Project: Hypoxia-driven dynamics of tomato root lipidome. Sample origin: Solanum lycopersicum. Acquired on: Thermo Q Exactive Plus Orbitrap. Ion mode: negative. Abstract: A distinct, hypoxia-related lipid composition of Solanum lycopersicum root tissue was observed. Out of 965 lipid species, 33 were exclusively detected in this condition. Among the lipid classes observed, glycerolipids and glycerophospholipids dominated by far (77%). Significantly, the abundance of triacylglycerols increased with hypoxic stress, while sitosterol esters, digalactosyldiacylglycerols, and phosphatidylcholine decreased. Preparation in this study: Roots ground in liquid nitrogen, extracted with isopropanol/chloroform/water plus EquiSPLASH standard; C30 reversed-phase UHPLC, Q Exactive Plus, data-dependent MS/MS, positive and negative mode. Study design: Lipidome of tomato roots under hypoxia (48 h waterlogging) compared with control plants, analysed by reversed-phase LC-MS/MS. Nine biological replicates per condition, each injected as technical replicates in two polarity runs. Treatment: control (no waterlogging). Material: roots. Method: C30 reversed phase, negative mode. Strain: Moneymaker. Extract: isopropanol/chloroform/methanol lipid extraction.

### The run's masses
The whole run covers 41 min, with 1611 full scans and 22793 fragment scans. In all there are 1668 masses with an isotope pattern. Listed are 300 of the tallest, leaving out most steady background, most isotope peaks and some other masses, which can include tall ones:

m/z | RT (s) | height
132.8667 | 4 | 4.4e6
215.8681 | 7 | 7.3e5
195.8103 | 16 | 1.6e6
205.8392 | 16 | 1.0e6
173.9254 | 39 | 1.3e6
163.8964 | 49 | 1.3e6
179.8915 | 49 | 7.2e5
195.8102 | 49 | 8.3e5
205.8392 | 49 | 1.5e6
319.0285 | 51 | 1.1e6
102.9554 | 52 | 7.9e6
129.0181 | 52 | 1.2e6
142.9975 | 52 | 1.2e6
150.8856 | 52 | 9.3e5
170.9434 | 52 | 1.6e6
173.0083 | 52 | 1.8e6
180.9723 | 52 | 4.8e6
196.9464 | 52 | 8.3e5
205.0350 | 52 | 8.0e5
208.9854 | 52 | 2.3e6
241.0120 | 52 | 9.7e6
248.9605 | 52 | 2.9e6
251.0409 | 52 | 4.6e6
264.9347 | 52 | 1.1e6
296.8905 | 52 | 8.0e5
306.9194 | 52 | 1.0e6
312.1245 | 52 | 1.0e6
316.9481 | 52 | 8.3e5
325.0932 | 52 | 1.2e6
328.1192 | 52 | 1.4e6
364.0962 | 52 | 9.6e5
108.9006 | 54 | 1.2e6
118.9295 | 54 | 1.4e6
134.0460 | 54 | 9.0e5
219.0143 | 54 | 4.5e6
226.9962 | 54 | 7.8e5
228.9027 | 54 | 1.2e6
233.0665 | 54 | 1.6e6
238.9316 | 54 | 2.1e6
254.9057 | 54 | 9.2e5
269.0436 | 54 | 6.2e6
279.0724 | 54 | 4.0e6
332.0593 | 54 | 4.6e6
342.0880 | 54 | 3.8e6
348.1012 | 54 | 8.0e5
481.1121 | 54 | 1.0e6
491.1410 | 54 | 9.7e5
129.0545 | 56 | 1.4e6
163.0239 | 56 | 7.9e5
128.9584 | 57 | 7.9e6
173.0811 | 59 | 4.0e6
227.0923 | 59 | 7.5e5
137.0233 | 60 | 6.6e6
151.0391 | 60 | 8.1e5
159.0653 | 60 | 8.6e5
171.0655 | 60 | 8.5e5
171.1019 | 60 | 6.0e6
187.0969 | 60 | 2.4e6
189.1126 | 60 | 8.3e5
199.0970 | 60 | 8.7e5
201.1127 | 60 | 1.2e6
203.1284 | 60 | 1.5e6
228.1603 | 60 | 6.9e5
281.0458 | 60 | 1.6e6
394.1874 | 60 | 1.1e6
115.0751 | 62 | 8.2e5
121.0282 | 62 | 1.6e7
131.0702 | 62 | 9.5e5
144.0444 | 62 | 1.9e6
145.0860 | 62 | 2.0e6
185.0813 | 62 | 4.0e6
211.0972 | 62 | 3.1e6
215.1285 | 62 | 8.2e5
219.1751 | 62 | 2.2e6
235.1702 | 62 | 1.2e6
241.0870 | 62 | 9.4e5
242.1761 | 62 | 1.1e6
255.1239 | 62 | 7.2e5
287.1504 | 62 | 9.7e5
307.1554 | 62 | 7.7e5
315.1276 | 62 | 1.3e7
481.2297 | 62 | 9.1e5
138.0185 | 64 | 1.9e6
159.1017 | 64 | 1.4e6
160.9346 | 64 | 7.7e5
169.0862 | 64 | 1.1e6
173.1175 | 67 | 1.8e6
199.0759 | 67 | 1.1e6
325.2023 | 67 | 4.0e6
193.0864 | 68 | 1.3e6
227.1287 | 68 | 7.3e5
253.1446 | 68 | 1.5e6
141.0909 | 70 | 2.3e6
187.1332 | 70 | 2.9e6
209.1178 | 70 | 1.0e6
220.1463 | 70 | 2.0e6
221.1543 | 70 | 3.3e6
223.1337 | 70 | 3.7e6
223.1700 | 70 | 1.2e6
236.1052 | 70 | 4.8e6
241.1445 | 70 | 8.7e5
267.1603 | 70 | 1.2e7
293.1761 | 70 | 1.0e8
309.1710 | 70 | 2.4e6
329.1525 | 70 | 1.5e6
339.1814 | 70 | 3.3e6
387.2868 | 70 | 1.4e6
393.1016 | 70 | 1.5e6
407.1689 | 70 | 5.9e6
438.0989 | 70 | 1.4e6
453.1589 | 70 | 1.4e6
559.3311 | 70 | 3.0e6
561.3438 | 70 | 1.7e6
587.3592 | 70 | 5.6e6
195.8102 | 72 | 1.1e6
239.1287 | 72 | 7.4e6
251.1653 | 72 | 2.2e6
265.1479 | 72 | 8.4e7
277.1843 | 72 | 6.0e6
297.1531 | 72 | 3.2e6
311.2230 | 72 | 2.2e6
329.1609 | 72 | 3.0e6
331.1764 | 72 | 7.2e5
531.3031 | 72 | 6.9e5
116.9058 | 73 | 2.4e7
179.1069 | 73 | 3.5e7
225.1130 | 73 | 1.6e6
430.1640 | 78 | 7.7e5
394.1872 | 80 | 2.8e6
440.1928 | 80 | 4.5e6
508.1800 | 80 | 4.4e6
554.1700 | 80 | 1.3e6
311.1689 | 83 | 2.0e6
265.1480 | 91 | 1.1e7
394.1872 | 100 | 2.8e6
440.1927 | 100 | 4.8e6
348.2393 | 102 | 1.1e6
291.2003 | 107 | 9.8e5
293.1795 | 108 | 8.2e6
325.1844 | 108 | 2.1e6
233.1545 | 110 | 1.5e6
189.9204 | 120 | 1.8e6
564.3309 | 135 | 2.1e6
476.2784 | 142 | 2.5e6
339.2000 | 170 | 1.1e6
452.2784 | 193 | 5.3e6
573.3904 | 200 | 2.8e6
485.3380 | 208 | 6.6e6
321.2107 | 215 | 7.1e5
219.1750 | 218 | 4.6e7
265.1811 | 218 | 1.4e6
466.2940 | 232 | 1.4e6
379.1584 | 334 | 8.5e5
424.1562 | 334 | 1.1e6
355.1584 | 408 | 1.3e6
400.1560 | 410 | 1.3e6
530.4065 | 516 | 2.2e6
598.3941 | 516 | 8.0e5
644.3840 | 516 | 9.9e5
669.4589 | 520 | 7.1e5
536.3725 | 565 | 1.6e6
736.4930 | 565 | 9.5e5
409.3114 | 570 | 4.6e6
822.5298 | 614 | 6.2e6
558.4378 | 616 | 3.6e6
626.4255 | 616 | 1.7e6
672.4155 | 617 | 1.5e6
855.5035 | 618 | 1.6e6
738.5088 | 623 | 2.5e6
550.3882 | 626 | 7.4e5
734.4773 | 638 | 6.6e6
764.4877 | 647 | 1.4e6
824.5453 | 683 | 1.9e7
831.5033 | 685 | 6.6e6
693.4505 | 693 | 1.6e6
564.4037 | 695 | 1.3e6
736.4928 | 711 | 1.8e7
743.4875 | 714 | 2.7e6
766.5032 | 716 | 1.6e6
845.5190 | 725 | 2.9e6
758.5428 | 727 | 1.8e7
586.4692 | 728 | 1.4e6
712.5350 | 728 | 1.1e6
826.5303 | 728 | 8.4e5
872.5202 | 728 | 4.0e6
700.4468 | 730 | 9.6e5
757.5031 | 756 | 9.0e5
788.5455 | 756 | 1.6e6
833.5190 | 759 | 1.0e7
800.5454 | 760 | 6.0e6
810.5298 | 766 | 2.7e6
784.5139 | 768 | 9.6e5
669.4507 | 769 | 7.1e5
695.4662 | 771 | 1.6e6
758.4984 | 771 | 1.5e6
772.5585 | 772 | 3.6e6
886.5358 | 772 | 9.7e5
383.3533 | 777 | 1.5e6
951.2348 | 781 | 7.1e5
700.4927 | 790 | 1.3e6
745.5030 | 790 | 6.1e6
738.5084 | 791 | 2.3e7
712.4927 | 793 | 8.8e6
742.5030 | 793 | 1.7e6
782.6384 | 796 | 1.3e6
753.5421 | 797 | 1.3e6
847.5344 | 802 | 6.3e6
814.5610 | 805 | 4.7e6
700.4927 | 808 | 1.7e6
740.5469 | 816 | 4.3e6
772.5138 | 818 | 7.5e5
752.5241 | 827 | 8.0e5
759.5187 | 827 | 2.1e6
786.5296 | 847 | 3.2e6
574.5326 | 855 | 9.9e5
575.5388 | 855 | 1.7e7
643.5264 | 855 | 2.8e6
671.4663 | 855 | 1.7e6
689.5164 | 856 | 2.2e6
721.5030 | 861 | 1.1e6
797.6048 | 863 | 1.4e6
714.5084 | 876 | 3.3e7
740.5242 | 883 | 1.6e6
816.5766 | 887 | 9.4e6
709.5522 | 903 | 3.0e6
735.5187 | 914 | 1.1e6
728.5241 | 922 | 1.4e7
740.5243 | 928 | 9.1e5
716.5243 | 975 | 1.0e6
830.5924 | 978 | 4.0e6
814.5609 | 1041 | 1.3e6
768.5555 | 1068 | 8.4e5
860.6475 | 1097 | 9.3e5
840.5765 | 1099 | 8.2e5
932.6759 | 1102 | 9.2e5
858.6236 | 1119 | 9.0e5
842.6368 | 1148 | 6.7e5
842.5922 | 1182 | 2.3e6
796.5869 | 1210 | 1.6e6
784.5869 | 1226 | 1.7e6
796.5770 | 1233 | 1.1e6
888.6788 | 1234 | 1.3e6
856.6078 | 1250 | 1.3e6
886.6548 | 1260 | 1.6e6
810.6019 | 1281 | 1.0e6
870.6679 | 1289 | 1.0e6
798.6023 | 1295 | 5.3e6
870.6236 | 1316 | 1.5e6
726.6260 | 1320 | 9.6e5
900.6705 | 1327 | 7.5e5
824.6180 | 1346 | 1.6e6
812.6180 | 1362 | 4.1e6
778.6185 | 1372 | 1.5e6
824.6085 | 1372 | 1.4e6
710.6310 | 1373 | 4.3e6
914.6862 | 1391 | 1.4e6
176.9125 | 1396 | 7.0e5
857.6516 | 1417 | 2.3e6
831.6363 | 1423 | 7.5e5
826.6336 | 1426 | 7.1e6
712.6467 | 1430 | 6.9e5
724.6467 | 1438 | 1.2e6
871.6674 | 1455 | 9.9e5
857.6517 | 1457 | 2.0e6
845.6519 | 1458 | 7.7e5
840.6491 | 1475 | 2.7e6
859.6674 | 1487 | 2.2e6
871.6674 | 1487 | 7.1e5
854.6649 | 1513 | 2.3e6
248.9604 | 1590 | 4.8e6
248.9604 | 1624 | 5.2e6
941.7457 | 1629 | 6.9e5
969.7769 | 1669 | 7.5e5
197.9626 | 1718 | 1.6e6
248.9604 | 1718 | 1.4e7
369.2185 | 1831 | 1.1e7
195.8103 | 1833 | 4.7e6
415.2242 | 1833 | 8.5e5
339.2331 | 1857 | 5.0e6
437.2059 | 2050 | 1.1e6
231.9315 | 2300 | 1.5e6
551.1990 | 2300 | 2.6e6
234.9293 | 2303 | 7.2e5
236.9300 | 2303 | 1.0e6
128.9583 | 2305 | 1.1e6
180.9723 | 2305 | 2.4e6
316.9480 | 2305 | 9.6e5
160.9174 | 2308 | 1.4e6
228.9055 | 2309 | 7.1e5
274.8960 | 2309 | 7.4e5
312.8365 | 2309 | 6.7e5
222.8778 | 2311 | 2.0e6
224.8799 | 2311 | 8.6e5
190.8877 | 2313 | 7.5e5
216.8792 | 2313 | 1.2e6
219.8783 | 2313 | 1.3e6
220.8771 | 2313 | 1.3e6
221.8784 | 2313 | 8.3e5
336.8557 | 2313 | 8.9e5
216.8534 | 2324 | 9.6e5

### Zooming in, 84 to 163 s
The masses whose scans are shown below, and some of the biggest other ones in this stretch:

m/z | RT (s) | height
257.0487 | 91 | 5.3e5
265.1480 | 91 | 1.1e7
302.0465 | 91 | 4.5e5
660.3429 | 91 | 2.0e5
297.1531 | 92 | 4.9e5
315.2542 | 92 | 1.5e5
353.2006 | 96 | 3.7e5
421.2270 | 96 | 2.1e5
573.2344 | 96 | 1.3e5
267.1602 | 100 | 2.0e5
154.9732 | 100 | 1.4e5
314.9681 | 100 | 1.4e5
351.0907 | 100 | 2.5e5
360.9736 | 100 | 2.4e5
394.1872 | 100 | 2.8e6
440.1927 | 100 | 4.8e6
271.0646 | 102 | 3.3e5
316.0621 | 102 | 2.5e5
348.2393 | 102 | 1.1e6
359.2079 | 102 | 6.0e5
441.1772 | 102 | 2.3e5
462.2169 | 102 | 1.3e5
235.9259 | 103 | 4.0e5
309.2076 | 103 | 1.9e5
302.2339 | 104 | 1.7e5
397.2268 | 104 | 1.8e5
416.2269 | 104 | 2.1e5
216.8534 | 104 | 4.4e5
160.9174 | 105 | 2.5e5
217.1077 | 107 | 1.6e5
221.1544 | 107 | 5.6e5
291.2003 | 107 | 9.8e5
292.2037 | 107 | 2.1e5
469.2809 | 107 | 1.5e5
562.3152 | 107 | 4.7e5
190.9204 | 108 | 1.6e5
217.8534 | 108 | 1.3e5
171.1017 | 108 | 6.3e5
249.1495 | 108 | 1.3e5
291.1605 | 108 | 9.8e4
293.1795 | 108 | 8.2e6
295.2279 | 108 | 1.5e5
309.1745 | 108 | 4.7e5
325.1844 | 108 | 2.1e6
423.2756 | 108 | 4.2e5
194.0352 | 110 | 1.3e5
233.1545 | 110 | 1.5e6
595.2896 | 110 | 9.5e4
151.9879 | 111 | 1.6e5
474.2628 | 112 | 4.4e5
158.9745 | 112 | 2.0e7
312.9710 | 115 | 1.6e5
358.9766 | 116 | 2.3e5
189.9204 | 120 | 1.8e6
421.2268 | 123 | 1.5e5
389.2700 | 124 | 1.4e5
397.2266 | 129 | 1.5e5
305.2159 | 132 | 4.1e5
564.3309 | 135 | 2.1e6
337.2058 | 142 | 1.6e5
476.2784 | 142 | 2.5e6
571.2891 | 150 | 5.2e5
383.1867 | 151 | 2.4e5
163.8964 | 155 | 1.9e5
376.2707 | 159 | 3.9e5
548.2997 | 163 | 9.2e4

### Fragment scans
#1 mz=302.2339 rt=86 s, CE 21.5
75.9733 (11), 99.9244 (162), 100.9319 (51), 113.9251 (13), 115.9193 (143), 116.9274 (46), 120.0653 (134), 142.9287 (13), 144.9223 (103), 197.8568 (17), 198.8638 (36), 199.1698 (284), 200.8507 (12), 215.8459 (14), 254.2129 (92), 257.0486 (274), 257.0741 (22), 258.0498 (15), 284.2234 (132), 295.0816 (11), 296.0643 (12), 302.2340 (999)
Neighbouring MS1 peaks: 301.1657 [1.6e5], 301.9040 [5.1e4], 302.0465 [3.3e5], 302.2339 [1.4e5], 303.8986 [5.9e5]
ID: Ion C16H32NO4-, likely [M-H]- of C16H33NO4; structure open. The spectrum may be mixed.

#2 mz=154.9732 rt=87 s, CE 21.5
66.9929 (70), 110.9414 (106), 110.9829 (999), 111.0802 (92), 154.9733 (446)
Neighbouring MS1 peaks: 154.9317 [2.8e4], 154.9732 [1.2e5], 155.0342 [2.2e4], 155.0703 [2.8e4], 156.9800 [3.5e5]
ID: Reads as inorganic or metal-containing ion. (p = 0.80)

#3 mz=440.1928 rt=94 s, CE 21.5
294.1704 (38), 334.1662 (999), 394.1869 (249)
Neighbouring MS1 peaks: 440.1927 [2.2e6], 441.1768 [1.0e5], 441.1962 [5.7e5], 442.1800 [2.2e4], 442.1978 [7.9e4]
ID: Composition C21H30NO9-; not identified further. (p = 1.00).
Fragment ions:
m/z 394.1869 C20H28NO7- loss of CH2O2
m/z 334.1662 C18H24NO5- loss of C3H6O4

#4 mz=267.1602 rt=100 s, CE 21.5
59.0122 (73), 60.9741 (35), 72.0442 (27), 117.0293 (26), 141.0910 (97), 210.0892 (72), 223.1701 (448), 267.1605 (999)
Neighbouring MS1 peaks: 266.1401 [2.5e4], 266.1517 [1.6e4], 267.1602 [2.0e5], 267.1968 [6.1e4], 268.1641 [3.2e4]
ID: Composition C15H23O4-; not identified further. (p = 1.00).
Fragment ions:
m/z 267.1605 C15H23O4- (precursor)
m/z 223.1701 C14H23O2- loss of CO2
m/z 210.0892 C11H14O4-•

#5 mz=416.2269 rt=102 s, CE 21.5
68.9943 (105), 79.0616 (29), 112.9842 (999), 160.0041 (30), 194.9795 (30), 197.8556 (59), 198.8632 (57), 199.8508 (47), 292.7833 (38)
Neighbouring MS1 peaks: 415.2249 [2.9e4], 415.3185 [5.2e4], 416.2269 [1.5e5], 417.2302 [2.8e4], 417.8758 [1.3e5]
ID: This mass peaks at the same time as that of scan 1, and together they fit one molecule, C16H33NO4, as [M-H]- there and [M+CF3COO]- here. From this scan alone: Tentative composition C18H35NNaO8-. Another ion of the same compound would help confirm this.

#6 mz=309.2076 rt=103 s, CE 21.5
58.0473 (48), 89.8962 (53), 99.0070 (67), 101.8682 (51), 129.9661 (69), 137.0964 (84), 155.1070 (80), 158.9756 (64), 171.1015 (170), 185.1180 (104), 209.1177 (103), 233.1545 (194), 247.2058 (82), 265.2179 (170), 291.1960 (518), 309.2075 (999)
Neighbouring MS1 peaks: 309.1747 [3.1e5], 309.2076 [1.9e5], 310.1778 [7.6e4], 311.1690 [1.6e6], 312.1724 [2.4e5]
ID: Ion C18H29O4-, likely [M-H]- of C18H30O4; structure open. (p = 0.93).
Fragment ions:
m/z 309.2075 C18H29O4- (precursor)
m/z 291.1960 C18H27O3- loss of H2O
m/z 265.2179 C17H29O2- loss of CO2
m/z 247.2058 C17H27O- loss of CH2O3
m/z 233.1545 C15H21O2- loss of C3H8O2
m/z 209.1177 C12H17O3- loss of C6H12O
m/z 185.1180 C10H17O3- loss of C8H12O
m/z 155.1070 C9H15O2- loss of C9H14O2
m/z 137.0964 C9H13O- loss of C9H16O3

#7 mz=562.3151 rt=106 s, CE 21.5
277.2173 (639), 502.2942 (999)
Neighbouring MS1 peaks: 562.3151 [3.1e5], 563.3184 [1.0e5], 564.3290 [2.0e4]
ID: Level 3: LPC 18:3 | C26H48NO7P | [M+HCOO]-.
Fragment ions:
m/z 502.2942 C25H45NO7P- loss of C2H4O2
m/z 277.2173 C18H29O2-

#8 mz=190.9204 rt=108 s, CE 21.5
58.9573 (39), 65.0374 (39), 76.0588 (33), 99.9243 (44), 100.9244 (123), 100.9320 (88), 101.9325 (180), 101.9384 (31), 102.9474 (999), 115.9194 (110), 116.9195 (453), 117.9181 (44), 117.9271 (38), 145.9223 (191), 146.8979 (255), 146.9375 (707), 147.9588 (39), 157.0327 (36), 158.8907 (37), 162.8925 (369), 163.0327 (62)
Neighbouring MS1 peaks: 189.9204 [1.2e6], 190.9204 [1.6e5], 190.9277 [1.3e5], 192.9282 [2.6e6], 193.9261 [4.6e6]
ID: Reads as inorganic or metal-containing ion. (p = 0.80) The spectrum may be mixed.

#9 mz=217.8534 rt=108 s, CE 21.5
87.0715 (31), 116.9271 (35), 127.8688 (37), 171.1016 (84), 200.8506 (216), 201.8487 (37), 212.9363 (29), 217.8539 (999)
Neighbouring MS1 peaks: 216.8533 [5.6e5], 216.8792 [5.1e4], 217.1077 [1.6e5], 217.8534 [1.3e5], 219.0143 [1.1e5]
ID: Reads as inorganic or metal-containing ion. (p = 0.80) The spectrum may be mixed.

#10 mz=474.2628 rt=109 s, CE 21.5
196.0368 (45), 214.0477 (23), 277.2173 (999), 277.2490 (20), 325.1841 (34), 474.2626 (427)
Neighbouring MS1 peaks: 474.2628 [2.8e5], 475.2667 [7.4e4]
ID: [M-H]- of LPE 18:3, C23H42NO7P (rule-based lipid annotation).
Fragment ions:
m/z 474.2626 C23H41NO7P- (precursor)
m/z 277.2173 C18H29O2- loss of C5H12NO5P

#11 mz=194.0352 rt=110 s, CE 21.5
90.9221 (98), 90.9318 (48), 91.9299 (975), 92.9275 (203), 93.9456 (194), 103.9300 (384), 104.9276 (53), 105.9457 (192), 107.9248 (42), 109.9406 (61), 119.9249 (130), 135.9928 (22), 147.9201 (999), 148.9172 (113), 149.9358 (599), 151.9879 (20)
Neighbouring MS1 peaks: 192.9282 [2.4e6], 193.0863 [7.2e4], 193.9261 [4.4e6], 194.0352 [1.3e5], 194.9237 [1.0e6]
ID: Reads as inorganic or metal-containing ion. (p = 0.80) The spectrum may be mixed.

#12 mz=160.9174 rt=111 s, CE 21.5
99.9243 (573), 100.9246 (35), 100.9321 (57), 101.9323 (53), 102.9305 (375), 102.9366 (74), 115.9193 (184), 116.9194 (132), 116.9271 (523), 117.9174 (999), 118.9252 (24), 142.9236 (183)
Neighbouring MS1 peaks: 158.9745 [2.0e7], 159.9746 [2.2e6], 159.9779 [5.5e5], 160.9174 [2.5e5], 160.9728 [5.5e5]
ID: Reads as inorganic or metal-containing ion. (p = 0.80) The spectrum may be mixed.

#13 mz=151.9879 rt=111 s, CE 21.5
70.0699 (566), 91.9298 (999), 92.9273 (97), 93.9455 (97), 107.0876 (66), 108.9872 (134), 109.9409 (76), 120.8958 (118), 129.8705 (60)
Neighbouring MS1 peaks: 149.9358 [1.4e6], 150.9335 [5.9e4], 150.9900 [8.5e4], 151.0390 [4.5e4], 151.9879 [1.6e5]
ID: Reads as inorganic or metal-containing ion. (p = 0.80)

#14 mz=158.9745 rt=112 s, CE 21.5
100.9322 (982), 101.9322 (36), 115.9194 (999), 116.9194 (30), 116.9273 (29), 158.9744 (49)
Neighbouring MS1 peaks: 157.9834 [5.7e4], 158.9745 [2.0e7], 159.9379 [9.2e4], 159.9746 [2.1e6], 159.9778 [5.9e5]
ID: Reads as inorganic or metal-containing ion. (p = 0.80)

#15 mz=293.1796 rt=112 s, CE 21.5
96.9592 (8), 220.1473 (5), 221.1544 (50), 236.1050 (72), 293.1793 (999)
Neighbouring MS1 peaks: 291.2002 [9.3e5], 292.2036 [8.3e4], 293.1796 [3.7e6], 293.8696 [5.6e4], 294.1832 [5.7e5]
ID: Likely Myristyl sulfate, CCCCCCCCCCCCCCOS(=O)(=O)O or a close isomer (C14H30O4S, [M-H]-).

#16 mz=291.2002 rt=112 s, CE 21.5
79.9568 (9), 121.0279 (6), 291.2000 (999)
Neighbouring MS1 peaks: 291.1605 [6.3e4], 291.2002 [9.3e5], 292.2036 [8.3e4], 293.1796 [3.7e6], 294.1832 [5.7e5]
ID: Tentative composition C15H31O3S-. A better scan would help confirm this. (p = 0.70).
Structure candidates for C15H32O3S [M-H]-, most likely first:
pentadecane-1-sulfonic acid, CCCCCCCCCCCCCCCS(=O)(=O)O (16%)
pentadecane-5-sulfonic acid, CCCCCCCCCCC(CCCC)S(=O)(=O)O (3%)
pentadecane-4-sulfonic acid, CCCCCCCCCCCC(CCC)S(=O)(=O)O (3%)
not listed (78%)

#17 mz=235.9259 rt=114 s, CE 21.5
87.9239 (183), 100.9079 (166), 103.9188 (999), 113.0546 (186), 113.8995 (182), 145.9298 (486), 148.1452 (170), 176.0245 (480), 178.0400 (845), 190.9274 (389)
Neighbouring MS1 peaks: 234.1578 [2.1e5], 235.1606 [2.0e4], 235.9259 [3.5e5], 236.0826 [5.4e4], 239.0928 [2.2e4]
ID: Reads as inorganic or metal-containing ion. (p = 0.80)

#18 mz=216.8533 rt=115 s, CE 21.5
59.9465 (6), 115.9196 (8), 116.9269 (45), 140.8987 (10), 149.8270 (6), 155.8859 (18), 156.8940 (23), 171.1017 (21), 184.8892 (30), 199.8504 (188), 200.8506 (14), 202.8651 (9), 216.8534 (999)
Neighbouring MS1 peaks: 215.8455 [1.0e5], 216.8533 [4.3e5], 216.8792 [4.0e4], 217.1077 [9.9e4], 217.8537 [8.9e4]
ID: Reads as inorganic or metal-containing ion. (p = 0.80)

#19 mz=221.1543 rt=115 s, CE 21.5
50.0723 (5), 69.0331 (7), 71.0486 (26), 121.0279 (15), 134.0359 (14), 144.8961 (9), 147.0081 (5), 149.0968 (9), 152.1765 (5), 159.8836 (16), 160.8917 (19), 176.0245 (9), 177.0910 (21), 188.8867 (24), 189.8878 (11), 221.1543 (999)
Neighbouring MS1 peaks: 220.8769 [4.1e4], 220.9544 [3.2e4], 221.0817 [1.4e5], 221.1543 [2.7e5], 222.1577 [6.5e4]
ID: Tentative composition C14H21O2-. A better scan would help confirm this.

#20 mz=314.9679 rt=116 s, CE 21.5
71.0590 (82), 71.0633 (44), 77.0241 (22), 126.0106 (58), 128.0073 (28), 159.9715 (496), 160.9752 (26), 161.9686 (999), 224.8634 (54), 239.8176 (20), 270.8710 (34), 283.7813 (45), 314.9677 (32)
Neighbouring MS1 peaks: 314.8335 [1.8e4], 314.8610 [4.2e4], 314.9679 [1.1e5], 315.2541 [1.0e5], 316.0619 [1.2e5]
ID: Reads as inorganic or metal-containing ion. (p = 0.80) The spectrum may be mixed.

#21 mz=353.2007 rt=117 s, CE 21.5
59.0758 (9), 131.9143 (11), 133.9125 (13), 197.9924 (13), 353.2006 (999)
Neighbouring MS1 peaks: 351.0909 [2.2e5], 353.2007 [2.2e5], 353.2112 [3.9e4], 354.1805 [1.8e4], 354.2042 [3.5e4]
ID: Tentative composition C16H33O6S-. Another ion of the same compound would help confirm this.

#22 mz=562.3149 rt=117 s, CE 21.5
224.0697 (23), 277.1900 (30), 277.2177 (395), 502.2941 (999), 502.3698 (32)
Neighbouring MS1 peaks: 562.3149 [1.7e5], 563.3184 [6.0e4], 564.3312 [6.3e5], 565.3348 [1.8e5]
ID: LPC 18:3, C26H48NO7P, [M+HCOO]-; lysophosphatidylcholine by its class-specific fragments. The chain is known only by its carbons and double bonds.
Fragment ions:
m/z 502.2941 C25H45NO7P- loss of C2H4O2
m/z 277.2177 C18H29O2-

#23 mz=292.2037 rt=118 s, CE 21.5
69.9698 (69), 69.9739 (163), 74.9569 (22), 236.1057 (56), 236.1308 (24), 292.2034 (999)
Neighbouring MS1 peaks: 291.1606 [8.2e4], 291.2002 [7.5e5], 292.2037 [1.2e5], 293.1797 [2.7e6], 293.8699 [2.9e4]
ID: Tentative composition C15H31O3S-. The selected precursor is its M+1 isotope peak.

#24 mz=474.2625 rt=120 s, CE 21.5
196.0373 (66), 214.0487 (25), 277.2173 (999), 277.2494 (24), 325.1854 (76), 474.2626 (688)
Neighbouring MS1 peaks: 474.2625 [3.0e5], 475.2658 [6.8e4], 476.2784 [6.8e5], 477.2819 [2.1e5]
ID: Fragments are those of a lysophosphatidylethanolamine. Mass fits LPE 18:3, C23H42NO7P, as [M-H]-. Double-bond position and branching are not determined.
Fragment ions:
m/z 474.2626 C23H41NO7P- (precursor)
m/z 277.2173 C18H29O2- loss of C5H12NO5P
m/z 196.0373 C5H11NO5P-

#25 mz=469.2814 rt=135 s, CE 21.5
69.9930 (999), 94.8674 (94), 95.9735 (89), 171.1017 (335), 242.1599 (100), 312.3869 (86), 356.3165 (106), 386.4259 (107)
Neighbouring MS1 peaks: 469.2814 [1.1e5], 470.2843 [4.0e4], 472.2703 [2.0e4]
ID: Tentative composition C25H41O8-. Another ion of the same compound would help confirm this. Much of the strong signal is not assigned to this ion.

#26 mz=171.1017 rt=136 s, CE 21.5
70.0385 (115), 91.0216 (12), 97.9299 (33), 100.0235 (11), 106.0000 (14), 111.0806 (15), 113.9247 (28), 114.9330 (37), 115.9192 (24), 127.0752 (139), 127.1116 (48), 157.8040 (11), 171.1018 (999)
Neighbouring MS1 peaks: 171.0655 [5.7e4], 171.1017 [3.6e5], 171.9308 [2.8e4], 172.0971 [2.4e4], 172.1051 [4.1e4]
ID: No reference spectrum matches. Formula: undetermined. Precursor loses CO2 to 127.1116, C2H4O2 to 111.0806.

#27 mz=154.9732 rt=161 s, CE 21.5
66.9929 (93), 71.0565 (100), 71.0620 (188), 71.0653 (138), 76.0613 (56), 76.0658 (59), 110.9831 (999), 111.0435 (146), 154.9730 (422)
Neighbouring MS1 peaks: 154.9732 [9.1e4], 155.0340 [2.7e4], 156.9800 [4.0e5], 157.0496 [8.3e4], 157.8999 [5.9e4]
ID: Reads as inorganic or metal-containing ion. (p = 0.80)

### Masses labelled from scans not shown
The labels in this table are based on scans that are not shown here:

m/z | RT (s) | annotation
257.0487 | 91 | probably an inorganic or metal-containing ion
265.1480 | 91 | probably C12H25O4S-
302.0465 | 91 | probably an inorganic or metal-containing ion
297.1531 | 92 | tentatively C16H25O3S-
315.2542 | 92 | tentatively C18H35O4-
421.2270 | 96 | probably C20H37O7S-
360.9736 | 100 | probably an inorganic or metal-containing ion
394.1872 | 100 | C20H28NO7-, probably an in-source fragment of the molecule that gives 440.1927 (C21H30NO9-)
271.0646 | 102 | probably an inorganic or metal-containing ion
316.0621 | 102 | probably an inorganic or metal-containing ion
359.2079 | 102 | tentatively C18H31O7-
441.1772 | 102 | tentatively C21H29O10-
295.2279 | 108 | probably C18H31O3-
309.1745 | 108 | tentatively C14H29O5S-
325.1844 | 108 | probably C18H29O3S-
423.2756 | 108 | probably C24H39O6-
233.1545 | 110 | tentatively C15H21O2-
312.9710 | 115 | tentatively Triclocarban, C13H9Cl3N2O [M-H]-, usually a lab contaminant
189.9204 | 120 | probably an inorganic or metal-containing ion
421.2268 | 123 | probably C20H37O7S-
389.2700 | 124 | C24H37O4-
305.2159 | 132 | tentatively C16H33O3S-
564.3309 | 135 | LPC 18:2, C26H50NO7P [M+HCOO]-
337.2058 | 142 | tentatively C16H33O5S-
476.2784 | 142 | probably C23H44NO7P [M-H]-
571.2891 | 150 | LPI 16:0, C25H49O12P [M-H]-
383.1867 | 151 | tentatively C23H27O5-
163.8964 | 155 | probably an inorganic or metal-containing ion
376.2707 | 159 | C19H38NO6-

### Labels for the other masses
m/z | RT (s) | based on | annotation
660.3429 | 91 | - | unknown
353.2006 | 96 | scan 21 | tentatively C16H33O6S-
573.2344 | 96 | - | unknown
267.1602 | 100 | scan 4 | C15H23O4-
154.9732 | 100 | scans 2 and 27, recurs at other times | probably an inorganic or metal-containing ion (perhaps background, or a peak's tail)
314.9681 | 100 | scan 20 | probably an inorganic or metal-containing ion
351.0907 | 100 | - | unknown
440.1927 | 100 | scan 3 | C21H30NO9-
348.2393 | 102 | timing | probably [M+HCOO]- of the molecule that gives 302.2339 (C16H33NO4)
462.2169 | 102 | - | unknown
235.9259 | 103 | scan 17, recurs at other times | probably an inorganic or metal-containing ion (perhaps background, or a peak's tail)
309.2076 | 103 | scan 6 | probably C18H30O4 [M-H]-
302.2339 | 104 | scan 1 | probably C16H33NO4 [M-H]- (the spectrum may be mixed)
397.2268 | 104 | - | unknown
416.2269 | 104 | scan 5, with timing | tentatively C18H35NNaO8-, though it may just be [M+CF3COO]- of the molecule that gives 302.2339 (C16H33NO4)
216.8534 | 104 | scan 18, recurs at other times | probably an inorganic or metal-containing ion (perhaps background, or a peak's tail)
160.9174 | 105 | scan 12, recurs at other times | probably an inorganic or metal-containing ion (perhaps background, or a peak's tail)
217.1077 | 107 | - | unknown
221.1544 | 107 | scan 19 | tentatively C14H21O2-
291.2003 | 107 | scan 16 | tentatively C15H31O3S-
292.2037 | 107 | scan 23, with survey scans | probably an isotope peak of 291.2003
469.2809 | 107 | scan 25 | tentatively C25H41O8- (the spectrum may be mixed)
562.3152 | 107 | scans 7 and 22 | LPC 18:3, C26H48NO7P [M+HCOO]-
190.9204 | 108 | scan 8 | probably an inorganic or metal-containing ion
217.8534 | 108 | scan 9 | probably an inorganic or metal-containing ion
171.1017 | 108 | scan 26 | unknown
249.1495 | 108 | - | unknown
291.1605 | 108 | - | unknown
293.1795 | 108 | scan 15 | likely Myristyl sulfate or an isomer, C14H30O4S [M-H]-, usually a lab contaminant
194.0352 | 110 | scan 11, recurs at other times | probably an inorganic or metal-containing ion (perhaps background, or a peak's tail)
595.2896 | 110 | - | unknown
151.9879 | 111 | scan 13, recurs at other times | probably an inorganic or metal-containing ion (perhaps background, or a peak's tail)
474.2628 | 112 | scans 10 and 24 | LPE 18:3, C23H42NO7P [M-H]-
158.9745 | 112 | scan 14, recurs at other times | probably an inorganic or metal-containing ion (perhaps background, or a peak's tail)
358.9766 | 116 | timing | probably [M+HCOO]- of the molecule that gives 312.9710 (tentatively Triclocarban), usually a lab contaminant
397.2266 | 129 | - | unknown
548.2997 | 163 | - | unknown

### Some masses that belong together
- At 104 s, 2 masses probably come from one molecule, C16H33NO4: 302.2339 [M-H]- and 348.2393 [M+HCOO]-.
- At 115 s, 2 masses probably come from one molecule, tentatively Triclocarban (C13H9Cl3N2O), usually a lab contaminant: 312.9710 [M-H]- and 358.9766 [M+HCOO]-.